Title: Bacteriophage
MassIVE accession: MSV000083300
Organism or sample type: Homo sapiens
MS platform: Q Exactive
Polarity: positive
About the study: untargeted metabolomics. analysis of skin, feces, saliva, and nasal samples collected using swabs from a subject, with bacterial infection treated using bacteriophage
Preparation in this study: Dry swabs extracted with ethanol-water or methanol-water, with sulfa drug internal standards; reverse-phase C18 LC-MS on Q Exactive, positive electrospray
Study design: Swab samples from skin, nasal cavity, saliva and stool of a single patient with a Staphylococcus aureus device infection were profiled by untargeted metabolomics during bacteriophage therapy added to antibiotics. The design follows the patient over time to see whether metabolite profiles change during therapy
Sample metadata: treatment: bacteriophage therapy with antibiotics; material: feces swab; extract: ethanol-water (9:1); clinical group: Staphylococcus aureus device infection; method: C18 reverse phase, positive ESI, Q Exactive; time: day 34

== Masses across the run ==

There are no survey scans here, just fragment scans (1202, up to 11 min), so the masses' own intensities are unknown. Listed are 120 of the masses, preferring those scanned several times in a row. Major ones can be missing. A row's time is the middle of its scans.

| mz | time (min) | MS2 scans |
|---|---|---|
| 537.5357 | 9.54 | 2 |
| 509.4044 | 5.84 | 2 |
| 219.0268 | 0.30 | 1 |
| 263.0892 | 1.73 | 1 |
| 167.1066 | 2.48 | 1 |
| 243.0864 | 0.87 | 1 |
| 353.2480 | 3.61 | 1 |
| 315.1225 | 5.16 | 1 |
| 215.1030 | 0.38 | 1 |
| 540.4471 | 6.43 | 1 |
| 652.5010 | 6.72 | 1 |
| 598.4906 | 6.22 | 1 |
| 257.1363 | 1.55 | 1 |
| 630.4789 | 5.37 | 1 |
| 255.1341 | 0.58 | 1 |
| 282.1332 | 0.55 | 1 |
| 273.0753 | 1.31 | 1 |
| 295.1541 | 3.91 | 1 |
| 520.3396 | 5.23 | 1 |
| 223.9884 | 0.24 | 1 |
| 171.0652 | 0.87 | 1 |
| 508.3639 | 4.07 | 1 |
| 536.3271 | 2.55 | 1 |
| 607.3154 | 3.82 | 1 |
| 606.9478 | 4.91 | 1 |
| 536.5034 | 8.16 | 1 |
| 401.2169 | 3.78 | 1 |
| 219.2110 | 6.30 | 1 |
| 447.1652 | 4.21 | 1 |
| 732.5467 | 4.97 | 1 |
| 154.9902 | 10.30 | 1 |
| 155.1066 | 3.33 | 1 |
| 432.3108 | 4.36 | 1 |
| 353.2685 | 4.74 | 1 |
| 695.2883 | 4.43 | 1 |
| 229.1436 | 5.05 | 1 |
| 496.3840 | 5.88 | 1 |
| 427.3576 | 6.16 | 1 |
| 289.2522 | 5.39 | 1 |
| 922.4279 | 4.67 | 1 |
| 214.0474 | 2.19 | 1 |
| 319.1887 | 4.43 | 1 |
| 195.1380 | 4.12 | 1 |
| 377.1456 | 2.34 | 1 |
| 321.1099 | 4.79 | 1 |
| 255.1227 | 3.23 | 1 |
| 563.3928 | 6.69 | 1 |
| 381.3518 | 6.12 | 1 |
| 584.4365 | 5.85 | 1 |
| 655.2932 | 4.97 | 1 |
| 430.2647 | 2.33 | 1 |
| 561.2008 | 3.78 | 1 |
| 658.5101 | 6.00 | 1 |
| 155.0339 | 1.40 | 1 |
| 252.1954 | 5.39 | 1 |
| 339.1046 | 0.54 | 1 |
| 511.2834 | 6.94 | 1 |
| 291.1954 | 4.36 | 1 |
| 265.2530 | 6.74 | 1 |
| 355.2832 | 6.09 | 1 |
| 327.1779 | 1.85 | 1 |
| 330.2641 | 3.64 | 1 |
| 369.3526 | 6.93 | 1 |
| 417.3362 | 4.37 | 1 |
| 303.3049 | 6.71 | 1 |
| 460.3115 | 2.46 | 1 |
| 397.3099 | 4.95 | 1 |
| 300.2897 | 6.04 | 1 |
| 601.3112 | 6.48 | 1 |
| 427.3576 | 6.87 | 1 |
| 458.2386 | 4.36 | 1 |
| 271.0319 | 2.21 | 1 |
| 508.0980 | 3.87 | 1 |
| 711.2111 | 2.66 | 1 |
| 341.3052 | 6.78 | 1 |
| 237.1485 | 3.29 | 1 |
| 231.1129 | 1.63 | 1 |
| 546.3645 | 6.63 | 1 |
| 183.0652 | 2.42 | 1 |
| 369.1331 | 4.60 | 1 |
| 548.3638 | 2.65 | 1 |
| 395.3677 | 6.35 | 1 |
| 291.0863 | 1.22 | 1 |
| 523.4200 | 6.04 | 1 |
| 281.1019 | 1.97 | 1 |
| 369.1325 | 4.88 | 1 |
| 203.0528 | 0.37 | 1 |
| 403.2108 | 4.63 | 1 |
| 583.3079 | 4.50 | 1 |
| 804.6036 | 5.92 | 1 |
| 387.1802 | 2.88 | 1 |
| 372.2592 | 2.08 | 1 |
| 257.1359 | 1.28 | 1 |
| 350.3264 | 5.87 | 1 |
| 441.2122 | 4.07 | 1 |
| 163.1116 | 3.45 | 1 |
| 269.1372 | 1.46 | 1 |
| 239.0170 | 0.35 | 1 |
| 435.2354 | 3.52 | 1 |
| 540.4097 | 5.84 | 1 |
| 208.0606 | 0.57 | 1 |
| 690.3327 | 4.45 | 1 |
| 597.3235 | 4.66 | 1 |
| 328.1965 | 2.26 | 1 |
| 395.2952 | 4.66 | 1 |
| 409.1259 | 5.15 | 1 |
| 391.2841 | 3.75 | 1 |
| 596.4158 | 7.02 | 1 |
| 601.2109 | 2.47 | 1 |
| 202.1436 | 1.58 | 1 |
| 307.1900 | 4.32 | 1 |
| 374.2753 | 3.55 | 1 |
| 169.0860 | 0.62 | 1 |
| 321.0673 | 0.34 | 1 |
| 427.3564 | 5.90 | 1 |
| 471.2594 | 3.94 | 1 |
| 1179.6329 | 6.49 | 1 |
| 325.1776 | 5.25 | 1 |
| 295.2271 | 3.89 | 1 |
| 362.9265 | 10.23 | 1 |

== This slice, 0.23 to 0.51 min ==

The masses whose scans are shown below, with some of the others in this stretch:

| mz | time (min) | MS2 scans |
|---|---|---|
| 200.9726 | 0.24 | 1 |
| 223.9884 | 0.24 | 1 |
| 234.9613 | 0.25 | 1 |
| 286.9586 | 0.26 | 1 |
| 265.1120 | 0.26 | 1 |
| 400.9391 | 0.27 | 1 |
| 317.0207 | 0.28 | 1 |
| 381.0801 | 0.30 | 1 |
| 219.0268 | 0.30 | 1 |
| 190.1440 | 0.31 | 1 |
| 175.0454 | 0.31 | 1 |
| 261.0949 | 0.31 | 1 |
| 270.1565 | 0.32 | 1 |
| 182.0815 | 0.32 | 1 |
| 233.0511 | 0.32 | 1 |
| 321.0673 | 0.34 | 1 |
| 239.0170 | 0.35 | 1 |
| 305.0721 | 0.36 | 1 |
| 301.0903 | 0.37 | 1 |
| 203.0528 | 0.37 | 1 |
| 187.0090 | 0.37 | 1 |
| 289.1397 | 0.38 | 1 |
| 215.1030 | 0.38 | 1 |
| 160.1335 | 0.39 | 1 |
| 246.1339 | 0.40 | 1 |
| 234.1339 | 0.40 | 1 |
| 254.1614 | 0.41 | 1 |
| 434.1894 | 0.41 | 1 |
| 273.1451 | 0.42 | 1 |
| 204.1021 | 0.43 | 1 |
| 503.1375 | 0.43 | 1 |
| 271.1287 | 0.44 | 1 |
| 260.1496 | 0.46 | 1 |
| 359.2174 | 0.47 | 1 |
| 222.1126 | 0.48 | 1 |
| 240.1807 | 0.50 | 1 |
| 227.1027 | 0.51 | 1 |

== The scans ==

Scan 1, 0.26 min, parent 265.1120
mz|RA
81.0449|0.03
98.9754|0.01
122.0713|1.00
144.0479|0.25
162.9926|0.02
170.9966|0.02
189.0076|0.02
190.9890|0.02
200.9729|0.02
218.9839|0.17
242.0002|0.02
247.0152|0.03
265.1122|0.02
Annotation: The ion is C12H17N4OS+. Class: Diazines.
Fragment ions:
- 265.1122 C12H17N4OS+ (precursor)
- 144.0479 C6H10NOS+
- 122.0713 C6H8N3+

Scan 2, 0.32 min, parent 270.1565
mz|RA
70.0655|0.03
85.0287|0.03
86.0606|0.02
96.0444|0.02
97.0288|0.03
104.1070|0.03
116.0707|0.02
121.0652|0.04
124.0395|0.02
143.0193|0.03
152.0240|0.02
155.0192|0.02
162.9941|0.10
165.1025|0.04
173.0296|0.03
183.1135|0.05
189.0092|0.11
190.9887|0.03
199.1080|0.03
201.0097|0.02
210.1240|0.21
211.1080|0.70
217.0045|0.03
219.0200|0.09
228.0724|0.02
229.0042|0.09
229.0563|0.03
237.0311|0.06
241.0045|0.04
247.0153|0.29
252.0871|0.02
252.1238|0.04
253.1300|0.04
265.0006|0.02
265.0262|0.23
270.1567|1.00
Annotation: Low-mass fragments fit 165.1025 C9H13N2O+, 121.0652 C8H9O+. No confident formula. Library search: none.

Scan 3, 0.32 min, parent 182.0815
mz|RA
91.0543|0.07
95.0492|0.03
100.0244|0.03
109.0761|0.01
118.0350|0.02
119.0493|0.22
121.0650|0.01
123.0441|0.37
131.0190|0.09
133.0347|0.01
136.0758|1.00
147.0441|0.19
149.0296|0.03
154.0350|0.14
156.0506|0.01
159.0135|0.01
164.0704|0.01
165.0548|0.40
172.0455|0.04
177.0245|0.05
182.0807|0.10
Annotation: Tyrosine, C9H11NO3, [M+H]+, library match (level 2). SMILES NC(Cc1ccc(O)cc1)C(=O)O.
Fragment ions:
- 182.0807 C9H12NO3+ (precursor)
- 165.0548 C9H9O3+ loss of NH3
- 147.0441 C9H7O2+ loss of H2O + NH3
- 136.0758 C8H10NO+ loss of CH2O2
- 123.0441 C7H7O2+ loss of C2H5NO
- 121.0650 C8H9O+ loss of CH3NO2
- 119.0493 C8H7O+ loss of CH5NO2
- 95.0492 C6H7O+ loss of C3H5NO2
- 91.0543 C7H7+ loss of C2H5NO3

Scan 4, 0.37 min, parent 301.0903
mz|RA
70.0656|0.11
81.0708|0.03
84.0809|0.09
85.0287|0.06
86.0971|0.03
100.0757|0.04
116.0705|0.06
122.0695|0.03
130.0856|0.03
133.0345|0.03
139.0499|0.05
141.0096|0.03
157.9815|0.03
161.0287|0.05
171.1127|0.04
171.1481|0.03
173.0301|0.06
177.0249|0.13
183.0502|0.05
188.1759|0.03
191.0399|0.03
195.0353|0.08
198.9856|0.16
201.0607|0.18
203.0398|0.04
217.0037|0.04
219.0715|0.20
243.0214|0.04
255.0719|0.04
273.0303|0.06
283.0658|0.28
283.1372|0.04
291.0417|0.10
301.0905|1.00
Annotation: Low-mass fragments fit 139.0499 C6H7N2O2+, 116.0705 C5H10NO2+, 100.0757 C5H10NO+, 85.0287 C4H5O2+, 84.0809 C5H10N+, 70.0656 C4H8N+. No confident formula. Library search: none.

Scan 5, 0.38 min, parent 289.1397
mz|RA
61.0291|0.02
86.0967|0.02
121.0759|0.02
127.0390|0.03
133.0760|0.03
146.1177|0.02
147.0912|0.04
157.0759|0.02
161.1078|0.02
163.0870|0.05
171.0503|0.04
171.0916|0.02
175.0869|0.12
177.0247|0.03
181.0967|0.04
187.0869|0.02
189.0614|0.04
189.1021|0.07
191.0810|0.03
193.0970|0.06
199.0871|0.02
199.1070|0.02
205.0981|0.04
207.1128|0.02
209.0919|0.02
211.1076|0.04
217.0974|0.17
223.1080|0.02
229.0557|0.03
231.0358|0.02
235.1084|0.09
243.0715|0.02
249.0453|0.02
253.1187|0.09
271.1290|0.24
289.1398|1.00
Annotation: Ion C12H21N2O6+, likely [M+H]+ of C12H20N2O6; structure open.
Fragment ions:
- 289.1398 C12H21N2O6+ (precursor)
- 271.1290 C12H19N2O5+ loss of H2O
- 253.1187 C12H17N2O4+ loss of 2 H2O
- 235.1084 C12H15N2O3+ loss of 3 H2O
- 223.1080 C11H15N2O3+
- 217.0974 C12H13N2O2+
- 211.1076 C10H15N2O3+ loss of C2H6O3
- 209.0919 C10H13N2O3+
- 207.1128 C11H15N2O2+
- 205.0981 C11H13N2O2+
- 199.1070 C9H15N2O3+ loss of C3H6O3
- 199.0871 C12H11N2O+
- 193.0970 C10H13N2O2+
- 191.0810 C10H11N2O2+
- 189.1021 C11H13N2O+
- 187.0869 C11H11N2O+
- 181.0967 C9H13N2O2+
- 175.0869 C10H11N2O+
- 171.0916 C11H11N2+
- 163.0870 C9H11N2O+
- 161.1078 C10H13N2+
- 157.0759 C10H9N2+
- 147.0912 C9H11N2+
- 146.1177 C7H16NO2+
- 133.0760 C8H9N2+
- 127.0390 C6H7O3+
- 121.0759 C7H9N2+
- 86.0967 C5H12N+
- 61.0291 C2H5O2+
Ranked candidates for C12H20N2O6 [M+H]+:
- 4-[6-(2,3,4-trihydroxybutyl)pyrazin-2-yl]butane-1,2,3-triol, OCC(O)C(O)Cc1cncc(CC(O)C(O)CO)n1 (9%)
- 4-[5-(2,3,4-trihydroxybutyl)pyrazin-2-yl]butane-1,2,3-triol, OCC(O)C(O)Cc1cnc(CC(O)C(O)CO)cn1 (in silico) (8%)
- 1-[5-(3,4-dihydroxybutyl)pyrazin-2-yl]butane-1,2,3,4-tetrol, OCC(O)CCc1cnc(C(O)C(O)C(O)CO)cn1 (4%)
- none of these (79%)

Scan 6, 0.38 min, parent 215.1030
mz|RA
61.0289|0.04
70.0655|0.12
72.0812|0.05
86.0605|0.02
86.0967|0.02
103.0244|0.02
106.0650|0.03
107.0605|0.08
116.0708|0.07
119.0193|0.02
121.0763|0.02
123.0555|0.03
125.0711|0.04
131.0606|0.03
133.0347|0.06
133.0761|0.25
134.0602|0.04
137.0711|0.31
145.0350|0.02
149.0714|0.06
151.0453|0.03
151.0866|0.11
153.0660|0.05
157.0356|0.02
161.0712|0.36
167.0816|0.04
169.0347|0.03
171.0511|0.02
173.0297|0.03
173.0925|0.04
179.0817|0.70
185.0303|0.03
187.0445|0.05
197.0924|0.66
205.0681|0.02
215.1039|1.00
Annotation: Ion C9H15N2O4+, likely [M+H]+ of C9H14N2O4; structure open.
Fragment ions:
- 215.1039 C9H15N2O4+ (precursor)
- 197.0924 C9H13N2O3+ loss of H2O
- 179.0817 C9H11N2O2+ loss of 2 H2O
- 173.0925 C7H13N2O3+ loss of C2H2O
- 167.0816 C8H11N2O2+ loss of CH4O2
- 161.0712 C9H9N2O+ loss of 3 H2O
- 153.0660 C7H9N2O2+ loss of C2H6O2
- 151.0866 C8H11N2O+ loss of CH2O2 + H2O
- 149.0714 C8H9N2O+
- 137.0711 C7H9N2O+ loss of C2H6O3
- 134.0602 C8H8NO+
- 133.0761 C8H9N2+
- 125.0711 C6H9N2O+ loss of C3H6O3
- 116.0708 C5H10NO2+ loss of C4H5NO2
- 107.0605 C6H7N2+
- 106.0650 C7H8N+
- 72.0812 C4H10N+
- 70.0655 C4H8N+
- 61.0289 C2H5O2+

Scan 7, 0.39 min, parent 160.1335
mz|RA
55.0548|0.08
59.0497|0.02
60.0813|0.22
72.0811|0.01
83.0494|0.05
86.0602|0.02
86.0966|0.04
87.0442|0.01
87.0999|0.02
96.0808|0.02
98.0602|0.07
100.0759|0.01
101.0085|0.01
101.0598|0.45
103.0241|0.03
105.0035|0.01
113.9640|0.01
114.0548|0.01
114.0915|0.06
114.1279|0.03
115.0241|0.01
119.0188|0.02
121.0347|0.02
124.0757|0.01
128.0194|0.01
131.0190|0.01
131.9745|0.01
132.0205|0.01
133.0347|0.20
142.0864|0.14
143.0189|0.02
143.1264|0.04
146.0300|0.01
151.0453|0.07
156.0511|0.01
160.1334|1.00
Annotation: The ion is C8H18NO2+.
Fragment ions:
- 160.1334 C8H18NO2+ (precursor)
- 114.1279 C7H16N+ loss of CH2O2
- 114.0915 C6H12NO+ loss of C2H6O
- 101.0598 C5H9O2+ loss of C3H9N
- 98.0602 C5H8NO+
- 86.0966 C5H12N+ loss of C3H6O2
- 86.0602 C4H8NO+ loss of C4H10O
- 83.0494 C5H7O+
- 60.0813 C3H10N+
- 55.0548 C4H7+

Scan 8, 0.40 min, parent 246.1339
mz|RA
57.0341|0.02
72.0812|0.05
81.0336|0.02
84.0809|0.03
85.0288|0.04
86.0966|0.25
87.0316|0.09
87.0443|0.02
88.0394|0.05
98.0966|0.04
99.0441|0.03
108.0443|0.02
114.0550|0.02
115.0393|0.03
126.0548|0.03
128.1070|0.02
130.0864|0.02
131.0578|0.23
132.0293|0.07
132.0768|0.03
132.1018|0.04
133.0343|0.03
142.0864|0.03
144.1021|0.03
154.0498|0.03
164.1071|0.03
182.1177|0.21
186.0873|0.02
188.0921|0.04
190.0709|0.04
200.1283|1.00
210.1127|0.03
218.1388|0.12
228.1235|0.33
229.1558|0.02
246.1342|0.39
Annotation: The ion is C11H20NO5+.
Fragment ions:
- 246.1342 C11H20NO5+ (precursor)
- 228.1235 C11H18NO4+ loss of H2O
- 218.1388 C10H20NO4+ loss of CO
- 200.1283 C10H18NO3+ loss of CH2O2
- 188.0921 C8H14NO4+ loss of C3H6O
- 182.1177 C10H16NO2+ loss of CH2O2 + H2O
- 132.0293 C4H6NO4+
- 98.0966 C6H12N+
- 88.0394 C3H6NO2+
- 86.0966 C5H12N+
- 72.0812 C4H10N+

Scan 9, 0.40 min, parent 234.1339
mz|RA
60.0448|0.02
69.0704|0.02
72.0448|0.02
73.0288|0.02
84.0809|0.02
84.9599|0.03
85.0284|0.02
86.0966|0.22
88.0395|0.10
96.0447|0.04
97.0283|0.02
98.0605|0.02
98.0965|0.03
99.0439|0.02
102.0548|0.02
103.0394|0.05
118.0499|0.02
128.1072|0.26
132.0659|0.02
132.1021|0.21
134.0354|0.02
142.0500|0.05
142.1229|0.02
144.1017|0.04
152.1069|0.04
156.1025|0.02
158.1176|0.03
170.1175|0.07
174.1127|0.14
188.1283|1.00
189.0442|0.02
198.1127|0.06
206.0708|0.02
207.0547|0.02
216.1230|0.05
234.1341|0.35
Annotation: Ion C10H20NO5+, likely [M+H]+ of C10H19NO5; structure open.
Fragment ions:
- 234.1341 C10H20NO5+ (precursor)
- 216.1230 C10H18NO4+ loss of H2O
- 198.1127 C10H16NO3+ loss of 2 H2O
- 188.1283 C9H18NO3+ loss of CH2O2
- 174.1127 C8H16NO3+ loss of C2H4O2
- 170.1175 C9H16NO2+ loss of CH2O2 + H2O
- 152.1069 C9H14NO+
- 132.1021 C6H14NO2+
- 128.1072 C7H14NO+
- 103.0394 C4H7O3+
- 96.0447 C5H6NO+
- 88.0395 C3H6NO2+
- 86.0966 C5H12N+
Ranked candidates for C10H19NO5 [M+H]+:
- CC(C)CC(NCC(O)CC(=O)O)C(=O)O (in silico) (16%)
- CC(C)CC(NCCC(O)C(=O)O)C(=O)O (11%)
- none of these (73%)

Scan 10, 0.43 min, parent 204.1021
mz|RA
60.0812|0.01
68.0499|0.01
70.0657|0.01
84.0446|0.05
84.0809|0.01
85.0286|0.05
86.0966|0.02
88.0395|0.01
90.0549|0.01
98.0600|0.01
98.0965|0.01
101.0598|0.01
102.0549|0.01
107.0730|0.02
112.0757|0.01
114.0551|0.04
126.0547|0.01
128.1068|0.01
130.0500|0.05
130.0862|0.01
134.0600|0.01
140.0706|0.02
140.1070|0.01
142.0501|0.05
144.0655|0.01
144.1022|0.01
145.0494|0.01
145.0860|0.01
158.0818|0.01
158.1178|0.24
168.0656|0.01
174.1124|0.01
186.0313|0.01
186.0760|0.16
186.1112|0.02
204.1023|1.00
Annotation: Tentative composition C12H14NO2+. Another ion of the same compound would help confirm this.

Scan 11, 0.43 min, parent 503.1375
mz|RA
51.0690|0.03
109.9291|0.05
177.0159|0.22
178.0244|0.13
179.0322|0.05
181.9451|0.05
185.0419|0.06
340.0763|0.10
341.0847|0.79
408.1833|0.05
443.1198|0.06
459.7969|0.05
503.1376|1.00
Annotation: Ion C19H28NaO14+, likely [M+Na]+ of C19H28O14; structure open. Class: Organooxygen compounds.
Fragment ions:
- 503.1376 C19H28NaO14+ (precursor)
- 443.1198 C19H23O12+
- 341.0847 C13H18NaO9+
- 340.0763 C13H17NaO9+•
- 185.0419 C6H10NaO5+
- 179.0322 C7H8NaO4+
- 178.0244 C7H7NaO4+•
- 177.0159 C7H6NaO4+
Ranked candidates for C19H28O14 [M+Na]+:
- COc1cc(O)cc(OC2OC(CO)C(O)C(O)C2O)c1OC1OC(CO)C(O)C(O)C1O (in silico) (11%)
- COc1c(OC2OC(CO)C(O)C(O)C2O)ccc(OC2OC(CO)C(O)C(O)C2O)c1O (in silico) (4%)
- COc1cc(OC2OC(CO)C(O)C(O)C2O)cc(O)c1OC1OC(CO)C(O)C(O)C1O (in silico) (4%)
- none of these (81%)

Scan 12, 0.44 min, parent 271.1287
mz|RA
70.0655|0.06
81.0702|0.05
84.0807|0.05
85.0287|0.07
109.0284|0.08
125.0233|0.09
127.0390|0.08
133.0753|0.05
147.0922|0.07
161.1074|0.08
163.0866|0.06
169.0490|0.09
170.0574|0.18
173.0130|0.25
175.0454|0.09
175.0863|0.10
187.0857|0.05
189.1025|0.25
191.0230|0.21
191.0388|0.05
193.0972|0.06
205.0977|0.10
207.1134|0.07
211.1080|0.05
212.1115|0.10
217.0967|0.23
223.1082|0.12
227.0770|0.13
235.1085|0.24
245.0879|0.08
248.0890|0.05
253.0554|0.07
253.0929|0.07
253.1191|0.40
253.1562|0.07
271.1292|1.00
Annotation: Comes out with scan 5, and together they fit one molecule, C12H20N2O6, as [M+H]+ there and [M+H-H2O]+ here. The ion is then C12H19N2O5+.
Fragment ions:
- 271.1292 C12H19N2O5+ (precursor)
- 253.1191 C12H17N2O4+ loss of H2O
- 235.1085 C12H15N2O3+ loss of 2 H2O
- 223.1082 C11H15N2O3+ loss of CH4O2
- 217.0967 C12H13N2O2+ loss of 3 H2O
- 211.1080 C10H15N2O3+ loss of C2H4O2
- 207.1134 C11H15N2O2+ loss of CH2O2 + H2O
- 205.0977 C11H13N2O2+
- 193.0972 C10H13N2O2+ loss of C2H6O3
- 189.1025 C11H13N2O+
- 175.0863 C10H11N2O+
- 170.0574 C8H10O4+•
- 169.0490 C8H9O4+
- 163.0866 C9H11N2O+
- 161.1074 C10H13N2+
- 147.0922 C9H11N2+
- 133.0753 C8H9N2+
- 127.0390 C6H7O3+
- 125.0233 C6H5O3+
- 109.0284 C6H5O2+
- 85.0287 C4H5O2+
- 84.0807 C5H10N+
- 81.0702 C6H9+
- 70.0655 C4H8N+

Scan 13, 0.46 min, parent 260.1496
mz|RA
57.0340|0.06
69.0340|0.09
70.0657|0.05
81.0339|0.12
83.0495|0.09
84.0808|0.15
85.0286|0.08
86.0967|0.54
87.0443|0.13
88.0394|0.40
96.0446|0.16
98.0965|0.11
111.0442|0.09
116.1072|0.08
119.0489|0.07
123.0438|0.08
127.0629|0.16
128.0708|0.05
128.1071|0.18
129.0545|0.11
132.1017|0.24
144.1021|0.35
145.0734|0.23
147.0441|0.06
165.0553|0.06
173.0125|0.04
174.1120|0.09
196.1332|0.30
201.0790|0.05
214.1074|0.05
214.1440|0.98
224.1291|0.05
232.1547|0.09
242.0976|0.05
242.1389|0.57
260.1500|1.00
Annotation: The ion is C12H22NO5+.
Fragment ions:
- 260.1500 C12H22NO5+ (precursor)
- 242.1389 C12H20NO4+ loss of H2O
- 232.1547 C11H22NO4+ loss of CO
- 224.1291 C12H18NO3+ loss of 2 H2O
- 214.1440 C11H20NO3+ loss of CH2O2
- 214.1074 C10H16NO4+ loss of C2H6O
- 196.1332 C11H18NO2+ loss of CH2O2 + H2O
- 174.1120 C8H16NO3+ loss of C4H6O2
- 165.0553 C9H9O3+
- 147.0441 C9H7O2+
- 144.1021 C7H14NO2+
- 132.1017 C6H14NO2+
- 129.0545 C6H9O3+
- 128.1071 C7H14NO+
- 128.0708 C6H10NO2+
- 123.0438 C7H7O2+
- 119.0489 C8H7O+
- 116.1072 C6H14NO+
- 111.0442 C6H7O2+
- 98.0965 C6H12N+
- 96.0446 C5H6NO+
- 88.0394 C3H6NO2+
- 87.0443 C4H7O2+
- 86.0967 C5H12N+
- 85.0286 C4H5O2+
- 84.0808 C5H10N+
- 83.0495 C5H7O+
- 81.0339 C5H5O+
- 70.0657 C4H8N+
- 69.0340 C4H5O+
- 57.0340 C3H5O+

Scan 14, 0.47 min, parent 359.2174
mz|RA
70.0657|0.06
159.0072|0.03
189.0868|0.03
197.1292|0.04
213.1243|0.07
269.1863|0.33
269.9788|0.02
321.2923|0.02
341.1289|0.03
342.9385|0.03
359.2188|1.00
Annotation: Low-mass fragments fit 70.0657 C4H8N+. Ranked ion formulas (unconfirmed): C17H31N2O6+ 0.32. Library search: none.

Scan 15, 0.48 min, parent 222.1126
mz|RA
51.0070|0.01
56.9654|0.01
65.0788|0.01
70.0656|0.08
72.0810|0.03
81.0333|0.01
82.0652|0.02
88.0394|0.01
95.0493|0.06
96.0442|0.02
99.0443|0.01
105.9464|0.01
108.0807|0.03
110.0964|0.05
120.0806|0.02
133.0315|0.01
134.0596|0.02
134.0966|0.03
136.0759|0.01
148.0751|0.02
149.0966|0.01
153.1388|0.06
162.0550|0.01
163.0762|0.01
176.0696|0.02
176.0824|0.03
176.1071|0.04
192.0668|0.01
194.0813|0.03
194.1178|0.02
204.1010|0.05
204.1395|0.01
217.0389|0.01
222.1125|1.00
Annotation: The ion is C12H16NO3+.
Fragment ions:
- 222.1125 C12H16NO3+ (precursor)
- 194.1178 C11H16NO2+ loss of CO
- 194.0813 C10H12NO3+ loss of C2H4
- 176.1071 C11H14NO+ loss of CH2O2
- 176.0824 C11H12O2+•
- 163.0762 C10H11O2+ loss of C2H5NO
- 162.0550 C9H8NO2+ loss of C3H8O
- 149.0966 C10H13O+ loss of C2H3NO2
- 148.0751 C9H10NO+ loss of C3H6O2
- 136.0759 C8H10NO+ loss of C4H6O2
- 134.0966 C9H12N+ loss of C3H4O3
- 134.0596 C8H8NO+ loss of C4H8O2
- 120.0806 C8H10N+
- 110.0964 C7H12N+
- 108.0807 C7H10N+
- 99.0443 C5H7O2+
- 96.0442 C5H6NO+
- 95.0493 C6H7O+
- 88.0394 C3H6NO2+
- 82.0652 C5H8N+
- 81.0333 C5H5O+
- 72.0810 C4H10N+
- 70.0656 C4H8N+

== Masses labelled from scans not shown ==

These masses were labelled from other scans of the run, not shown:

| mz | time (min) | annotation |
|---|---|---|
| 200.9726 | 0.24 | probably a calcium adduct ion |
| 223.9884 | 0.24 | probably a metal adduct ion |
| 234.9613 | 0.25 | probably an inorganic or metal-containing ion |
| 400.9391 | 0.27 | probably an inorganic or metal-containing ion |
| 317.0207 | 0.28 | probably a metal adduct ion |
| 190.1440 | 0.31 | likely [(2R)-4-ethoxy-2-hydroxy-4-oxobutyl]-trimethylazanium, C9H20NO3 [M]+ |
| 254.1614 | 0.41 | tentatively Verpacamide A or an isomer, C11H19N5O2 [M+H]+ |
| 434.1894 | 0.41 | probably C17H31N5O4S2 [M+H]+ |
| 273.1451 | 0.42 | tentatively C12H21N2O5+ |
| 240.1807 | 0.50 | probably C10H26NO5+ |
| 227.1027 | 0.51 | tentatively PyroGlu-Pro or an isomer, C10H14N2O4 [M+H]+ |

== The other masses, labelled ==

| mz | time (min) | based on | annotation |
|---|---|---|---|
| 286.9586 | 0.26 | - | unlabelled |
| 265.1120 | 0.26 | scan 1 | C12H17N4OS+ |
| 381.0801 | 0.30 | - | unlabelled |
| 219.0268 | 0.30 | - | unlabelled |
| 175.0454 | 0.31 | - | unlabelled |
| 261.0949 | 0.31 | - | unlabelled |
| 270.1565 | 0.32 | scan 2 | unlabelled |
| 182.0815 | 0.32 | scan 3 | putatively Tyrosine, C9H11NO3 [M+H]+ |
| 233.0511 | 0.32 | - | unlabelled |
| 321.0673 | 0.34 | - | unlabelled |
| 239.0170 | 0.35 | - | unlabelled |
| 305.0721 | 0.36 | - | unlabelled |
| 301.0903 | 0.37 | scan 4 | unlabelled |
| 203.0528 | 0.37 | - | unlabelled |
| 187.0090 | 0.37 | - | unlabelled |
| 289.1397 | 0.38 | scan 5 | probably C12H20N2O6 [M+H]+ |
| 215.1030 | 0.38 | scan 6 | probably C9H14N2O4 [M+H]+ |
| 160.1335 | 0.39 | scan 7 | C8H18NO2+ |
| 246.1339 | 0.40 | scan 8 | C11H20NO5+ |
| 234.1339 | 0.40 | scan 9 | probably C10H19NO5 [M+H]+ |
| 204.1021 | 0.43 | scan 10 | tentatively C12H14NO2+ |
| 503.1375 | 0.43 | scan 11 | probably C19H28O14 [M+Na]+ |
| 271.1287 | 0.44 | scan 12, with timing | probably [M+H-H2O]+ of the molecule that gives 289.1397 (C12H20N2O6) |
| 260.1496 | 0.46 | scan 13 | C12H22NO5+ |
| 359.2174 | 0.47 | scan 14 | unlabelled |
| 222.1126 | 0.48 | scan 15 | C12H16NO3+ |

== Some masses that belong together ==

- At 0.38 min, 2 masses probably come from one molecule, C12H20N2O6: 289.1397 [M+H]+ and 271.1287 [M+H-H2O]+.